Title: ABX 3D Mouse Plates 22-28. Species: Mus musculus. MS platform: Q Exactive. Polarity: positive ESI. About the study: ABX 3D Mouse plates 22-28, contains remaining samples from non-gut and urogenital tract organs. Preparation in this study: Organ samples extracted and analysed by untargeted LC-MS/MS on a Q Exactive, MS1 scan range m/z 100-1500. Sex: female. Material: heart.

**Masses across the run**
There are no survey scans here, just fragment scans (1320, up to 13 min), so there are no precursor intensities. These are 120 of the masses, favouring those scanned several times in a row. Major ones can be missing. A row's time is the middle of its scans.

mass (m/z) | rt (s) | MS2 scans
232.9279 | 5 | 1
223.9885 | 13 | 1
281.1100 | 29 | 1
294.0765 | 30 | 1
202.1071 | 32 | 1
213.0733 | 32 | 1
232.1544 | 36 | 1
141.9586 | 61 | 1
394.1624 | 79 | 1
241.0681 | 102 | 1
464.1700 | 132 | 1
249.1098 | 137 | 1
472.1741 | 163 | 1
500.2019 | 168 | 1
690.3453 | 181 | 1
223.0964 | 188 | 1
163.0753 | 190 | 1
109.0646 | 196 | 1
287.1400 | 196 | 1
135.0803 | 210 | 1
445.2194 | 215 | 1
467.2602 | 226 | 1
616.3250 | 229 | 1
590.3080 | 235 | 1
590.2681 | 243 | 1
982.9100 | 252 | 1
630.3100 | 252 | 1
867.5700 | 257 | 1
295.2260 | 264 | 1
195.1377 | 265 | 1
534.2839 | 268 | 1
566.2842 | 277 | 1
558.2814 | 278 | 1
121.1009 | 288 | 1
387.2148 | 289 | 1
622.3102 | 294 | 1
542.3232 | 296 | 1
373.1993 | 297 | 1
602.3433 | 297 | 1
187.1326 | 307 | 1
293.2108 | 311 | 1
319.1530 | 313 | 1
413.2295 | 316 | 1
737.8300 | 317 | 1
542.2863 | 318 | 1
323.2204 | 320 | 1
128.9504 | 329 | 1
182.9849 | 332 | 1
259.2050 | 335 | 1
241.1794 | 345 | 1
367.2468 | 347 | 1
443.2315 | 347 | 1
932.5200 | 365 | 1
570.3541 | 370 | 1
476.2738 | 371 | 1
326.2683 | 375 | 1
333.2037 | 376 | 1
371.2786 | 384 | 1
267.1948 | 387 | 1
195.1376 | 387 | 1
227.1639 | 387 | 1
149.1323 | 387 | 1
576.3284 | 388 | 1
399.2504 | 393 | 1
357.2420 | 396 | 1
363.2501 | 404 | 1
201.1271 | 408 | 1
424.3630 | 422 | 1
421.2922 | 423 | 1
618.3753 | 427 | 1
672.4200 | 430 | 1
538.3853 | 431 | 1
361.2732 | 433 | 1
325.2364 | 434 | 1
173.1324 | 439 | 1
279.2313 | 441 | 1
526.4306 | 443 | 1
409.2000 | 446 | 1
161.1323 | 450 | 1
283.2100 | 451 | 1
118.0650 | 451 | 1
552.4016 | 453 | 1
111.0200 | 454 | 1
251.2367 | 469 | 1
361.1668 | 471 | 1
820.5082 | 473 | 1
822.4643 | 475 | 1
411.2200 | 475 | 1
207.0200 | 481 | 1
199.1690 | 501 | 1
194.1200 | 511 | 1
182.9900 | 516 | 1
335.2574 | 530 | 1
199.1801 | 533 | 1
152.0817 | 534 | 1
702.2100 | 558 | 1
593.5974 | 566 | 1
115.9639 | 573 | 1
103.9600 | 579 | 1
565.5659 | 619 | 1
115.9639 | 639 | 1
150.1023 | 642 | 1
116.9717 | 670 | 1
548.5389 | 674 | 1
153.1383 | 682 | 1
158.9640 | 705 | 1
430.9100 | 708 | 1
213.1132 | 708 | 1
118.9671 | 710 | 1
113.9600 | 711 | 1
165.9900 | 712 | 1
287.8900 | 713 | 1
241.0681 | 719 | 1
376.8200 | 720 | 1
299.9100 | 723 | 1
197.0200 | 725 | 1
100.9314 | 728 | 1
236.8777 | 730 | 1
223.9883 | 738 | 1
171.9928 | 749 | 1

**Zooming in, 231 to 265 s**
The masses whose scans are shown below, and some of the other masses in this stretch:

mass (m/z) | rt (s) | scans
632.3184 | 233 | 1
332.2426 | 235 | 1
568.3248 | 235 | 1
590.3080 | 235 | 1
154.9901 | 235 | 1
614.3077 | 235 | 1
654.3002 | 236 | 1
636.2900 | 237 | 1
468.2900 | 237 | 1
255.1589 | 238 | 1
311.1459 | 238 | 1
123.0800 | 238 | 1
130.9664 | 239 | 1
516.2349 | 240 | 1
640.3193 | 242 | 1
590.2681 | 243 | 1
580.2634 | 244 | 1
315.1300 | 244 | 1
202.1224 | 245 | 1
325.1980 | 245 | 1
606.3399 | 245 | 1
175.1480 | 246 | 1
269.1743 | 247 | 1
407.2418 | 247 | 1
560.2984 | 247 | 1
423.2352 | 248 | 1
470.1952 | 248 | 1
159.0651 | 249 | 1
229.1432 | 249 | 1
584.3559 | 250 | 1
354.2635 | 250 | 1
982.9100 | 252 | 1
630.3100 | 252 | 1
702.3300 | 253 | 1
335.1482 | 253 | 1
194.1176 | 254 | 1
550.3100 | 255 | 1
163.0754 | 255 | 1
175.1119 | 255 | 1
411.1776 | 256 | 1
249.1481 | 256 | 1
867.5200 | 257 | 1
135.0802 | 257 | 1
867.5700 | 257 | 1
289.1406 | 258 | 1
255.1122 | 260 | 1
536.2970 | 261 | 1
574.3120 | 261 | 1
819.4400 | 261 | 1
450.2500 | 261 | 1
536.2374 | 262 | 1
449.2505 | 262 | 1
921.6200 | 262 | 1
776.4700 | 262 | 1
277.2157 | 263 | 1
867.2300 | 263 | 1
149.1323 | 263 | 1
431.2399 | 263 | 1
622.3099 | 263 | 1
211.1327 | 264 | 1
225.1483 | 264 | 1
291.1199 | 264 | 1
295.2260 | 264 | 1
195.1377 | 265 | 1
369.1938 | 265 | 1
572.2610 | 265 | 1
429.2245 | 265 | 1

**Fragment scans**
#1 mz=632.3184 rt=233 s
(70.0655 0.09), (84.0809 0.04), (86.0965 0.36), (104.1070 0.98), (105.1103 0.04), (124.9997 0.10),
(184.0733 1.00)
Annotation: Tentative composition C30H51NO11P+. Another ion of the same compound would help confirm this. Estimated probability 0.74.
Peak assignments:
  70.0655 C4H8N+
  86.0965 C5H12N+
  104.1070 C5H14NO+
  124.9997 C2H6O4P+
  184.0733 C5H15NO4P+

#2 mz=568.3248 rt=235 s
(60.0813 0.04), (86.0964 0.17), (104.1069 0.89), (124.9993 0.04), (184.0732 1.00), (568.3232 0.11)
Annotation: Tentatively the lipid PC 18:1;O2 (C26H50NO10P, [M+H]+). Estimated probability 0.84.
Peak assignments:
  86.0964 C5H12N+
  104.1069 C5H14NO+
  124.9993 C2H6O4P+
  184.0732 C5H15NO4P+
  568.3232 C26H51NO10P+ precursor

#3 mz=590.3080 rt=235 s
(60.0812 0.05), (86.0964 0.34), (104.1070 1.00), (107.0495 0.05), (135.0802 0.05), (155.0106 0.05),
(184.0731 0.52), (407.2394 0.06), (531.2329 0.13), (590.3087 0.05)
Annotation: Elutes with scan 2, and the two masses fit one molecule, C26H50NO10P, as [M+H]+ there and [M+Na]+ here. From this scan alone: Tentative composition C28H49NO10P+. This scan alone may not settle the call. Estimated probability 0.71.
Peak assignments:
  60.0812 C3H10N+
  86.0964 C5H12N+
  104.1070 C5H14NO+
  107.0495 C7H7O+
  135.0802 C9H11O+
  155.0106 C3H8O5P+
  184.0731 C5H15NO4P+
  531.2329 C25H40O10P+ (loss of C3H9N)
  590.3087 C28H49NO10P+ precursor

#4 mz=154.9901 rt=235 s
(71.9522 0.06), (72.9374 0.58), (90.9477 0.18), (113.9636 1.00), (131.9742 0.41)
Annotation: Reads as inorganic or metal-containing ion. Estimated probability 0.80.

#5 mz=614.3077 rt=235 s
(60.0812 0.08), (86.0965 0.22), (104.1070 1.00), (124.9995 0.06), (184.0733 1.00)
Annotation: Tentative composition C30H49NO10P+. Estimated probability 0.90.
Peak assignments:
  60.0812 C3H10N+
  86.0965 C5H12N+
  104.1070 C5H14NO+
  124.9995 C2H6O4P+
  184.0733 C5H15NO4P+

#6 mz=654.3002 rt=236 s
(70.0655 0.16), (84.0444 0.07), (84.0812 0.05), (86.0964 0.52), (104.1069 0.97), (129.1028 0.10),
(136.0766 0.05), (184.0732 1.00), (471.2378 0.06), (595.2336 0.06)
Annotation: Low-mass fragments fit 104.1069 C5H14NO+, 86.0964 C5H12N+, 84.0812 C5H10N+, 84.0444 C4H6NO+, 70.0655 C4H8N+. Often a marker: 104.1069 (choline), 70.0655 (proline immonium); isomers are possible.

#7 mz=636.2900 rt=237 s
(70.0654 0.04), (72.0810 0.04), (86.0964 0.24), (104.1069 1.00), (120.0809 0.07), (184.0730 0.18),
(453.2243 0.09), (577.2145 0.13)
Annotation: Tentative composition C30H48NNaO10P+. Another ion of the same compound would help confirm this. Estimated probability 0.88.
Peak assignments:
  70.0654 C4H8N+
  86.0964 C5H12N+
  104.1069 C5H14NO+
  120.0809 C8H10N+

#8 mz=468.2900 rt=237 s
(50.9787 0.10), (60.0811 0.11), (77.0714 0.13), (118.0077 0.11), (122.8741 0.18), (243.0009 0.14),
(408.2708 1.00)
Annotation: Low-mass fragments fit 77.0714 C2H9N2O+, 60.0811 C3H10N+.

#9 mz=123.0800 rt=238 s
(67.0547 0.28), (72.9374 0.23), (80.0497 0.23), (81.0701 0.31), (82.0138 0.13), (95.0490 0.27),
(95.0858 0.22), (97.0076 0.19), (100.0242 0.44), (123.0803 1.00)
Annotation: Ion C8H11O+, likely [M+H]+ of C8H10O; structure open.

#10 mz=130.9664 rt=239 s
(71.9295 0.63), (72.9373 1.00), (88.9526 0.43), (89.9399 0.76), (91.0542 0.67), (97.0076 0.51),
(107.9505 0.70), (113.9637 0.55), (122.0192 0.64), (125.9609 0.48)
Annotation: Probably not a sample metabolite as such: iron adduct ion, FeC2H5NO2+. Estimated probability 0.97.

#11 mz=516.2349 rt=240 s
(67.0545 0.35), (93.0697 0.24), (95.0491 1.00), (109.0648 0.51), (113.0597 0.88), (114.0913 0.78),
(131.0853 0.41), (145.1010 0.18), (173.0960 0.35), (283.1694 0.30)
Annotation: Candidate ion formulas, none certain: C24H39NO9P+ 0.79; C29H35NNaO6+ 0.08. Assuming C24H39NO9P+: assigned product ions: 283.1694 C19H23O2+, 173.0960 C12H13O+, 145.1010 C11H13+, 131.0853 C10H11+, 114.0913 C6H12NO+, 113.0597 C6H9O2+, 109.0648 C7H9O+, 95.0491 C6H7O+, 93.0697 C7H9+, 67.0545 C5H7+.

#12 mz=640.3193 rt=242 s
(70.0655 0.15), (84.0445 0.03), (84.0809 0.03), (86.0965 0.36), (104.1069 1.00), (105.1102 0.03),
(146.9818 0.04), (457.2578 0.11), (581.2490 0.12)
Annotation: Tentatively the lipid PC 22:4;O2 (C30H52NO10P, [M+Na]+). This scan alone may not settle the call. Estimated probability 0.68.
Peak assignments:
  70.0655 C4H8N+
  86.0965 C5H12N+
  104.1069 C5H14NO+
  457.2578 C27H37O6+
  581.2490 C27H43NaO10P+ (loss of C3H9N)

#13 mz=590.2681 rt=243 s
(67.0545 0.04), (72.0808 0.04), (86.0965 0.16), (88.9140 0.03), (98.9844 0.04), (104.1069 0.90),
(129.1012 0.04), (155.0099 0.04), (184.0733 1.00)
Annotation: Low-mass fragments fit 104.1069 C5H14NO+, 86.0965 C5H12N+. Often a marker: 104.1069 (choline); isomers are possible.

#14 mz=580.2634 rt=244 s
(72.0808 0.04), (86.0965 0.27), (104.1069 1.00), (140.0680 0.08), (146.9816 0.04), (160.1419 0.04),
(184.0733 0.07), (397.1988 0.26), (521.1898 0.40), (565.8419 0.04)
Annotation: Candidate ion formulas, none certain: C27H44NNaO9P+ 0.32. Losses from the precursor: C3H9N to 521.1898. Low-mass fragments fit 104.1069 C5H14NO+, 86.0965 C5H12N+. Often a marker: 104.1069 (choline); isomers are possible.

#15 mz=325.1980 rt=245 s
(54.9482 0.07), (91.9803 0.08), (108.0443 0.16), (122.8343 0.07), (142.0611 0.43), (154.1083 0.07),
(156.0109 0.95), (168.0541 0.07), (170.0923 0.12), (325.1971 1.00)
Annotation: Low-mass fragments fit 170.0923 C7H12N3O2+, 154.1083 C6H12N5+, 142.0611 C5H8N3O2+, 108.0443 C6H6NO+.

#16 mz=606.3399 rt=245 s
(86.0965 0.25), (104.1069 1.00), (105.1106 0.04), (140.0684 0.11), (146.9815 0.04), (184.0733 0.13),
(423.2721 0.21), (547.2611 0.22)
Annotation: Low-mass fragments fit 104.1069 C5H14NO+, 86.0965 C5H12N+. Often a marker: 104.1069 (choline); isomers are possible.

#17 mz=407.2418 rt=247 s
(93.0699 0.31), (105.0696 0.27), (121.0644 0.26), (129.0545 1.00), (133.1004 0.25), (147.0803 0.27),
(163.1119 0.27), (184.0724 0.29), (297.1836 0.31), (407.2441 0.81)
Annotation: Tentative composition C23H35O6+. Estimated probability 0.77.
Peak assignments:
  93.0699 C7H9+
  105.0696 C8H9+
  121.0644 C8H9O+
  129.0545 C6H9O3+
  133.1004 C10H13+
  147.0803 C10H11O+
  163.1119 C11H15O+
  297.1836 C20H25O2+
  407.2441 C23H35O6+ precursor
Structure candidates for C23H34O6 [M+H]+, most likely first:
  C=C1CC(O)C=CCC(C(O)CO)OC(=O)C=CCC2C=CCC(CC(C)C1)O2 0.10
  C=C1CCCC2CC=CC(CC=CC(=O)OC(C(O)CO)CC=CC(CO)C1)O2 0.03
  other 0.87

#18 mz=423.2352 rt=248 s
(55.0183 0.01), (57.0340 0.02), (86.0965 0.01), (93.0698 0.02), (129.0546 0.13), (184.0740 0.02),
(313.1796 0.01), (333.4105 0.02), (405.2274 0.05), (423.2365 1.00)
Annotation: Low-mass fragments fit 129.0546 C6H9O3+, 93.0698 C7H9+, 86.0965 C5H12N+, 57.0340 C3H5O+, 55.0183 C3H3O+.

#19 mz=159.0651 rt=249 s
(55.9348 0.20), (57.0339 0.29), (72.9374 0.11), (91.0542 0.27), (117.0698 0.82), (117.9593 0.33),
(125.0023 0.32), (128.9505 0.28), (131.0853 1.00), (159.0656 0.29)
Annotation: Tentative composition C7H11O4+. This scan alone may not settle the call.

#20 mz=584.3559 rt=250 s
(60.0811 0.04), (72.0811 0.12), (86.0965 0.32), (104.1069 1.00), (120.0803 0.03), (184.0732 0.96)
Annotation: Low-mass fragments fit 104.1069 C5H14NO+, 86.0965 C5H12N+, 72.0811 C4H10N+. Often a marker: 104.1069 (choline); isomers are possible.

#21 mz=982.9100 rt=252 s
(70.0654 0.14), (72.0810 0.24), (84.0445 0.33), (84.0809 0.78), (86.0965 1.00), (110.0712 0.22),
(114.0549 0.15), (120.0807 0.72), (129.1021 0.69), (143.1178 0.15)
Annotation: Low-mass fragments fit 143.1178 C7H15N2O+, 129.1021 C6H13N2O+, 120.0807 C8H10N+, 114.0549 C5H8NO2+, 110.0712 C5H8N3+, 86.0965 C5H12N+, 84.0809 C5H10N+, 84.0445 C4H6NO+, 72.0810 C4H10N+, 70.0654 C4H8N+. Often a marker: 120.0807 (phenylalanine immonium), 110.0712 (histidine immonium), 86.0965 (leucine or isoleucine immonium); isomers are possible.

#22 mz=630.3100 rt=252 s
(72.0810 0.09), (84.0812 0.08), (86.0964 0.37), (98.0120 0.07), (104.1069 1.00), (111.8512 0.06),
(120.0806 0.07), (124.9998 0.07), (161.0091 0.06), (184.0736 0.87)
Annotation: Low-mass fragments fit 120.0806 C8H10N+, 104.1069 C5H14NO+, 86.0964 C5H12N+, 84.0812 C5H10N+, 72.0810 C4H10N+. Often a marker: 104.1069 (choline); isomers are possible.

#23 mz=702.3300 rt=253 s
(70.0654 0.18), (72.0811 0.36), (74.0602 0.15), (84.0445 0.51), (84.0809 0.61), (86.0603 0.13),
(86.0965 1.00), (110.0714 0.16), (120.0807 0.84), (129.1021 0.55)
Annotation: Low-mass fragments fit 129.1021 C6H13N2O+, 120.0807 C8H10N+, 110.0714 C5H8N3+, 86.0965 C5H12N+, 86.0603 C4H8NO+, 84.0809 C5H10N+, 84.0445 C4H6NO+, 74.0602 C3H8NO+, 72.0811 C4H10N+, 70.0654 C4H8N+. Often a marker: 120.0807 (phenylalanine immonium), 110.0714 (histidine immonium), 84.0809 (lysine or pipecolate immonium); isomers are possible.

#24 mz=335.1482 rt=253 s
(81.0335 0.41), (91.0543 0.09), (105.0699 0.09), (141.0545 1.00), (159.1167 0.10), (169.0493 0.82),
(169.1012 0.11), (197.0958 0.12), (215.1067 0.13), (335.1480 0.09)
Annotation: Candidate ion formulas, none certain: C18H23O6+ 0.85. The first would be C18H22O6 as [M+H]+. Assuming C18H23O6+: assigned product ions: 215.1067 C14H15O2+, 197.0958 C14H13O+, 169.1012 C13H13+, 169.0493 C8H9O4+, 159.1167 C12H15+, 141.0545 C7H9O3+, 105.0699 C8H9+, 91.0543 C7H7+, 81.0335 C5H5O+. Losses from the precursor: C6H8O6 to 159.1167.

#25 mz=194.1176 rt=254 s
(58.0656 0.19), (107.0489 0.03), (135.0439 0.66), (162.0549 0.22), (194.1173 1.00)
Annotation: [M]+ of C11H16NO2; best candidate, uncertain: (4-carboxyphenyl)methyl-trimethylazanium, C[N+](C)(C)Cc1ccc(C(=O)O)cc1. Estimated probability 0.55.
Peak assignments:
  58.0656 C3H8N+ (loss of C8H8O2)
  107.0489 C7H7O+ (loss of C4H9NO)
  135.0439 C8H7O2+ (loss of C3H9N)
  194.1173 C11H16NO2+ precursor
Structure candidates for C11H16NO2 [M]+, most likely first:
  (4-carboxyphenyl)methyl-trimethylazanium, C[N+](C)(C)Cc1ccc(C(=O)O)cc1 0.55
  (3-carboxyphenyl)methyl-trimethylazanium, C[N+](C)(C)Cc1cccc(C(=O)O)c1 0.06
  other 0.39

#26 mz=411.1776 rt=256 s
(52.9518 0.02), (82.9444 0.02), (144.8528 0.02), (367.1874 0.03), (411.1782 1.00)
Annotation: Ion formula C22H28NaO6+; adduct and structure open.

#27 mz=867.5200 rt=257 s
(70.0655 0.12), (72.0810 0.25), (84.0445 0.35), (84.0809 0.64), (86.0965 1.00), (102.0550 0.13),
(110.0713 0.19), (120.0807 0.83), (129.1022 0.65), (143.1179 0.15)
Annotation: Low-mass fragments fit 143.1179 C7H15N2O+, 129.1022 C6H13N2O+, 120.0807 C8H10N+, 110.0713 C5H8N3+, 102.0550 C4H8NO2+, 86.0965 C5H12N+, 84.0809 C5H10N+, 84.0445 C4H6NO+, 72.0810 C4H10N+, 70.0655 C4H8N+. Often a marker: 120.0807 (phenylalanine immonium), 110.0713 (histidine immonium), 86.0965 (leucine or isoleucine immonium); isomers are possible.

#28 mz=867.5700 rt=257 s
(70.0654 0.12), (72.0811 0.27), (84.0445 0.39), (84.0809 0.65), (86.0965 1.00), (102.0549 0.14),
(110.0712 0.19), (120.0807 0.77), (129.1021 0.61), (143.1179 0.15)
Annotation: Low-mass fragments fit 143.1179 C7H15N2O+, 129.1021 C6H13N2O+, 120.0807 C8H10N+, 110.0712 C5H8N3+, 102.0549 C4H8NO2+, 86.0965 C5H12N+, 84.0809 C5H10N+, 84.0445 C4H6NO+, 72.0811 C4H10N+, 70.0654 C4H8N+. Often a marker: 120.0807 (phenylalanine immonium), 110.0712 (histidine immonium), 86.0965 (leucine or isoleucine immonium); isomers are possible.

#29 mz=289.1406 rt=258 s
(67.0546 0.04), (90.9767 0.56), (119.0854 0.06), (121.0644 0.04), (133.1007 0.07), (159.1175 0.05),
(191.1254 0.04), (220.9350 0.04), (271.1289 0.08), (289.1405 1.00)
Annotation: Tentative composition C15H22NaO4+. This scan alone may not settle the call.

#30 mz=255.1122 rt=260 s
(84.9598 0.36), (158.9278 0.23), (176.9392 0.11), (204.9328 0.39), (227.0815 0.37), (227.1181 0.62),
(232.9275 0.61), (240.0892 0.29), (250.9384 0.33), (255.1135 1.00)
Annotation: Ion formula C15H15N2O2+; adduct and structure open. This scan alone may not settle the call.

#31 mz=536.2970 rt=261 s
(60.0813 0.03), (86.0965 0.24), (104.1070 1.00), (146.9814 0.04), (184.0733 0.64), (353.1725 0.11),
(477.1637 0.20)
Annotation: Low-mass fragments fit 104.1070 C5H14NO+, 86.0965 C5H12N+. Often a marker: 104.1070 (choline); isomers are possible.

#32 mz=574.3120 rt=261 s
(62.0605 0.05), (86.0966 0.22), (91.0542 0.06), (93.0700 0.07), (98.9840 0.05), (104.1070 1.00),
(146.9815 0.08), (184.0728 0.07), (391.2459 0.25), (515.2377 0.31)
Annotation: Tentatively the lipid LPC 18:2;O2 (C26H50NO9P, [M+Na]+). Estimated probability 0.77.
Peak assignments:
  62.0605 C2H8NO+
  86.0966 C5H12N+
  91.0542 C7H7+
  93.0700 C7H9+
  104.1070 C5H14NO+
  146.9815 C2H5NaO4P+
  391.2459 C21H36NaO5+ (loss of C5H14NO4P)
  515.2377 C23H41NaO9P+ (loss of C3H9N)

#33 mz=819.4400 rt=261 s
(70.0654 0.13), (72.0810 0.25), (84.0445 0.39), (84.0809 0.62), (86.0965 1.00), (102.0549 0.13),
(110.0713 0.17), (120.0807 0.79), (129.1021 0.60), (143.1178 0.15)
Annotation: Low-mass fragments fit 143.1178 C7H15N2O+, 129.1021 C6H13N2O+, 120.0807 C8H10N+, 110.0713 C5H8N3+, 102.0549 C4H8NO2+, 86.0965 C5H12N+, 84.0809 C5H10N+, 84.0445 C4H6NO+, 72.0810 C4H10N+, 70.0654 C4H8N+. Often a marker: 120.0807 (phenylalanine immonium), 110.0713 (histidine immonium), 86.0965 (leucine or isoleucine immonium); isomers are possible.

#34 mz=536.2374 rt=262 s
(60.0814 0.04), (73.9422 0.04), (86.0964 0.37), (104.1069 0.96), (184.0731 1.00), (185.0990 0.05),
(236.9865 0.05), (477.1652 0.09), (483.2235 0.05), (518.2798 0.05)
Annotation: Candidate ion formulas, none certain: C25H40NNaO8P+ 0.37. Low-mass fragments fit 104.1069 C5H14NO+, 86.0964 C5H12N+. Often a marker: 104.1069 (choline); isomers are possible.

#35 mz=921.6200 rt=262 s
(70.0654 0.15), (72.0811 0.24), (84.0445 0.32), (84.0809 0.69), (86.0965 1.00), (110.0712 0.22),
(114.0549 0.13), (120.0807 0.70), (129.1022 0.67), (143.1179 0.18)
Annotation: Low-mass fragments fit 143.1179 C7H15N2O+, 129.1022 C6H13N2O+, 120.0807 C8H10N+, 114.0549 C5H8NO2+, 110.0712 C5H8N3+, 86.0965 C5H12N+, 84.0809 C5H10N+, 84.0445 C4H6NO+, 72.0811 C4H10N+, 70.0654 C4H8N+. Often a marker: 120.0807 (phenylalanine immonium), 110.0712 (histidine immonium), 86.0965 (leucine or isoleucine immonium); isomers are possible.

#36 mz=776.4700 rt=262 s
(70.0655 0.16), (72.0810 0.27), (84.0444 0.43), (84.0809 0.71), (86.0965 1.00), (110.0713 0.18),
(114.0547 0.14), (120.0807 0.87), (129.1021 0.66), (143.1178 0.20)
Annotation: Low-mass fragments fit 143.1178 C7H15N2O+, 129.1021 C6H13N2O+, 120.0807 C8H10N+, 114.0547 C5H8NO2+, 110.0713 C5H8N3+, 86.0965 C5H12N+, 84.0809 C5H10N+, 84.0444 C4H6NO+, 72.0810 C4H10N+, 70.0655 C4H8N+. Often a marker: 120.0807 (phenylalanine immonium), 110.0713 (histidine immonium), 84.0809 (lysine or pipecolate immonium); isomers are possible.

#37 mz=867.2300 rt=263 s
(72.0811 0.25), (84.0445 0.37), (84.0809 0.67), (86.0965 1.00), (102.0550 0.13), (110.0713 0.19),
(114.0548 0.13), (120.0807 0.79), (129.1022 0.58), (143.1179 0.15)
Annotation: Low-mass fragments fit 143.1179 C7H15N2O+, 129.1022 C6H13N2O+, 120.0807 C8H10N+, 114.0548 C5H8NO2+, 110.0713 C5H8N3+, 102.0550 C4H8NO2+, 86.0965 C5H12N+, 84.0809 C5H10N+, 84.0445 C4H6NO+, 72.0811 C4H10N+. Often a marker: 120.0807 (phenylalanine immonium), 110.0713 (histidine immonium), 86.0965 (leucine or isoleucine immonium); isomers are possible.

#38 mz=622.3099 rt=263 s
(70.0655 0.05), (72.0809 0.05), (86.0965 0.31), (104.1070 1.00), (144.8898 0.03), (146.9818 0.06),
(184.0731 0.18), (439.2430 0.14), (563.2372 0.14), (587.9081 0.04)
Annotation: Tentatively the lipid PC 22:5;O (C30H50NO9P, [M+Na]+). Estimated probability 0.53.
Peak assignments:
  70.0655 C4H8N+
  72.0809 C4H10N+
  86.0965 C5H12N+
  104.1070 C5H14NO+
  146.9818 C2H5NaO4P+
  439.2430 C18H41NaO8P+ (loss of C12H9NO)
  563.2372 C27H41NaO9P+ (loss of C3H9N)

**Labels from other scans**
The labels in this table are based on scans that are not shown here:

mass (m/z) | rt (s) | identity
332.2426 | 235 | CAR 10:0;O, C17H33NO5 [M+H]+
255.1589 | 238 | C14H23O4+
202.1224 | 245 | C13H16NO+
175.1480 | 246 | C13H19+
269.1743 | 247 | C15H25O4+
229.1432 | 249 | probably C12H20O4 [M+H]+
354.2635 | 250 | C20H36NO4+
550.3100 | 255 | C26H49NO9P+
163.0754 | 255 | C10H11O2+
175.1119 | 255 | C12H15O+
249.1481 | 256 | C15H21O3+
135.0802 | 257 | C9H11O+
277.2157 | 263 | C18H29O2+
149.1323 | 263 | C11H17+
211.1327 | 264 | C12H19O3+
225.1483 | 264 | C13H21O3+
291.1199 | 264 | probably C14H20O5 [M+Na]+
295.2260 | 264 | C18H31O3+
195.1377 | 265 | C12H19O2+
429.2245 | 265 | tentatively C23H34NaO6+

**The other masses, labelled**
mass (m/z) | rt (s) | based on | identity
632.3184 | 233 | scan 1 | tentatively C30H51NO11P+
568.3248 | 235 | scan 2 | tentatively PC 18:1;O2, C26H50NO10P [M+H]+
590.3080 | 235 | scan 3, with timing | tentatively C28H49NO10P+, though it may just be [M+Na]+ of the molecule that gives 568.3248 (tentatively PC 18:1;O2)
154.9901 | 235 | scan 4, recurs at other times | probably an inorganic or metal-containing ion (perhaps background, or a peak's tail)
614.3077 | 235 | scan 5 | tentatively C30H49NO10P+
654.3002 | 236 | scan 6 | unknown
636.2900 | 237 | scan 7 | tentatively C30H48NNaO10P+
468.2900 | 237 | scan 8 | unknown
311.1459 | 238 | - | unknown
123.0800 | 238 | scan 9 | probably C8H10O [M+H]+
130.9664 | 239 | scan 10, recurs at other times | probably an iron adduct ion (perhaps background, or a peak's tail)
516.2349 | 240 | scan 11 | unknown
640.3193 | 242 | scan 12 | tentatively PC 22:4;O2, C30H52NO10P [M+Na]+
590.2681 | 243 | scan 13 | unknown
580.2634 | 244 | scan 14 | unknown
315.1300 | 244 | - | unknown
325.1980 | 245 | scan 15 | unknown
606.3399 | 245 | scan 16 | unknown
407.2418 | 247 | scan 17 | tentatively C23H35O6+
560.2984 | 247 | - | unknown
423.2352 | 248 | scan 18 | unknown
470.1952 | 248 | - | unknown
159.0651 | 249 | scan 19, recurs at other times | tentatively C7H11O4+ (perhaps background, or a peak's tail)
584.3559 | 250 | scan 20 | unknown
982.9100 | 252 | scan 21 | unknown
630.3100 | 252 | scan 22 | unknown
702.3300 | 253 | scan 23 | unknown
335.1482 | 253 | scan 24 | unknown
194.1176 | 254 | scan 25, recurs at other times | tentatively (4-carboxyphenyl)methyl-trimethylazanium, C11H16NO2 [M]+, usually a lab contaminant (perhaps background, or a peak's tail)
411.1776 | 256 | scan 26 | probably C22H28NaO6+
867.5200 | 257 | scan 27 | unknown
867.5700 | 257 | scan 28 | unknown
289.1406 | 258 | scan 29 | tentatively C15H22NaO4+
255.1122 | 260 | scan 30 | probably C15H15N2O2+
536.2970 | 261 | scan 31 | unknown
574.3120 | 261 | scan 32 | tentatively LPC 18:2;O2, C26H50NO9P [M+Na]+
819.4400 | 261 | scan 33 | unknown
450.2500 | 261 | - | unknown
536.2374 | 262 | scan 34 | unknown
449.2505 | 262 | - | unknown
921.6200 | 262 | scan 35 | unknown
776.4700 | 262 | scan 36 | unknown
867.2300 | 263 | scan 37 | unknown
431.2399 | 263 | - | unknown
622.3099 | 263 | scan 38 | tentatively PC 22:5;O, C30H50NO9P [M+Na]+
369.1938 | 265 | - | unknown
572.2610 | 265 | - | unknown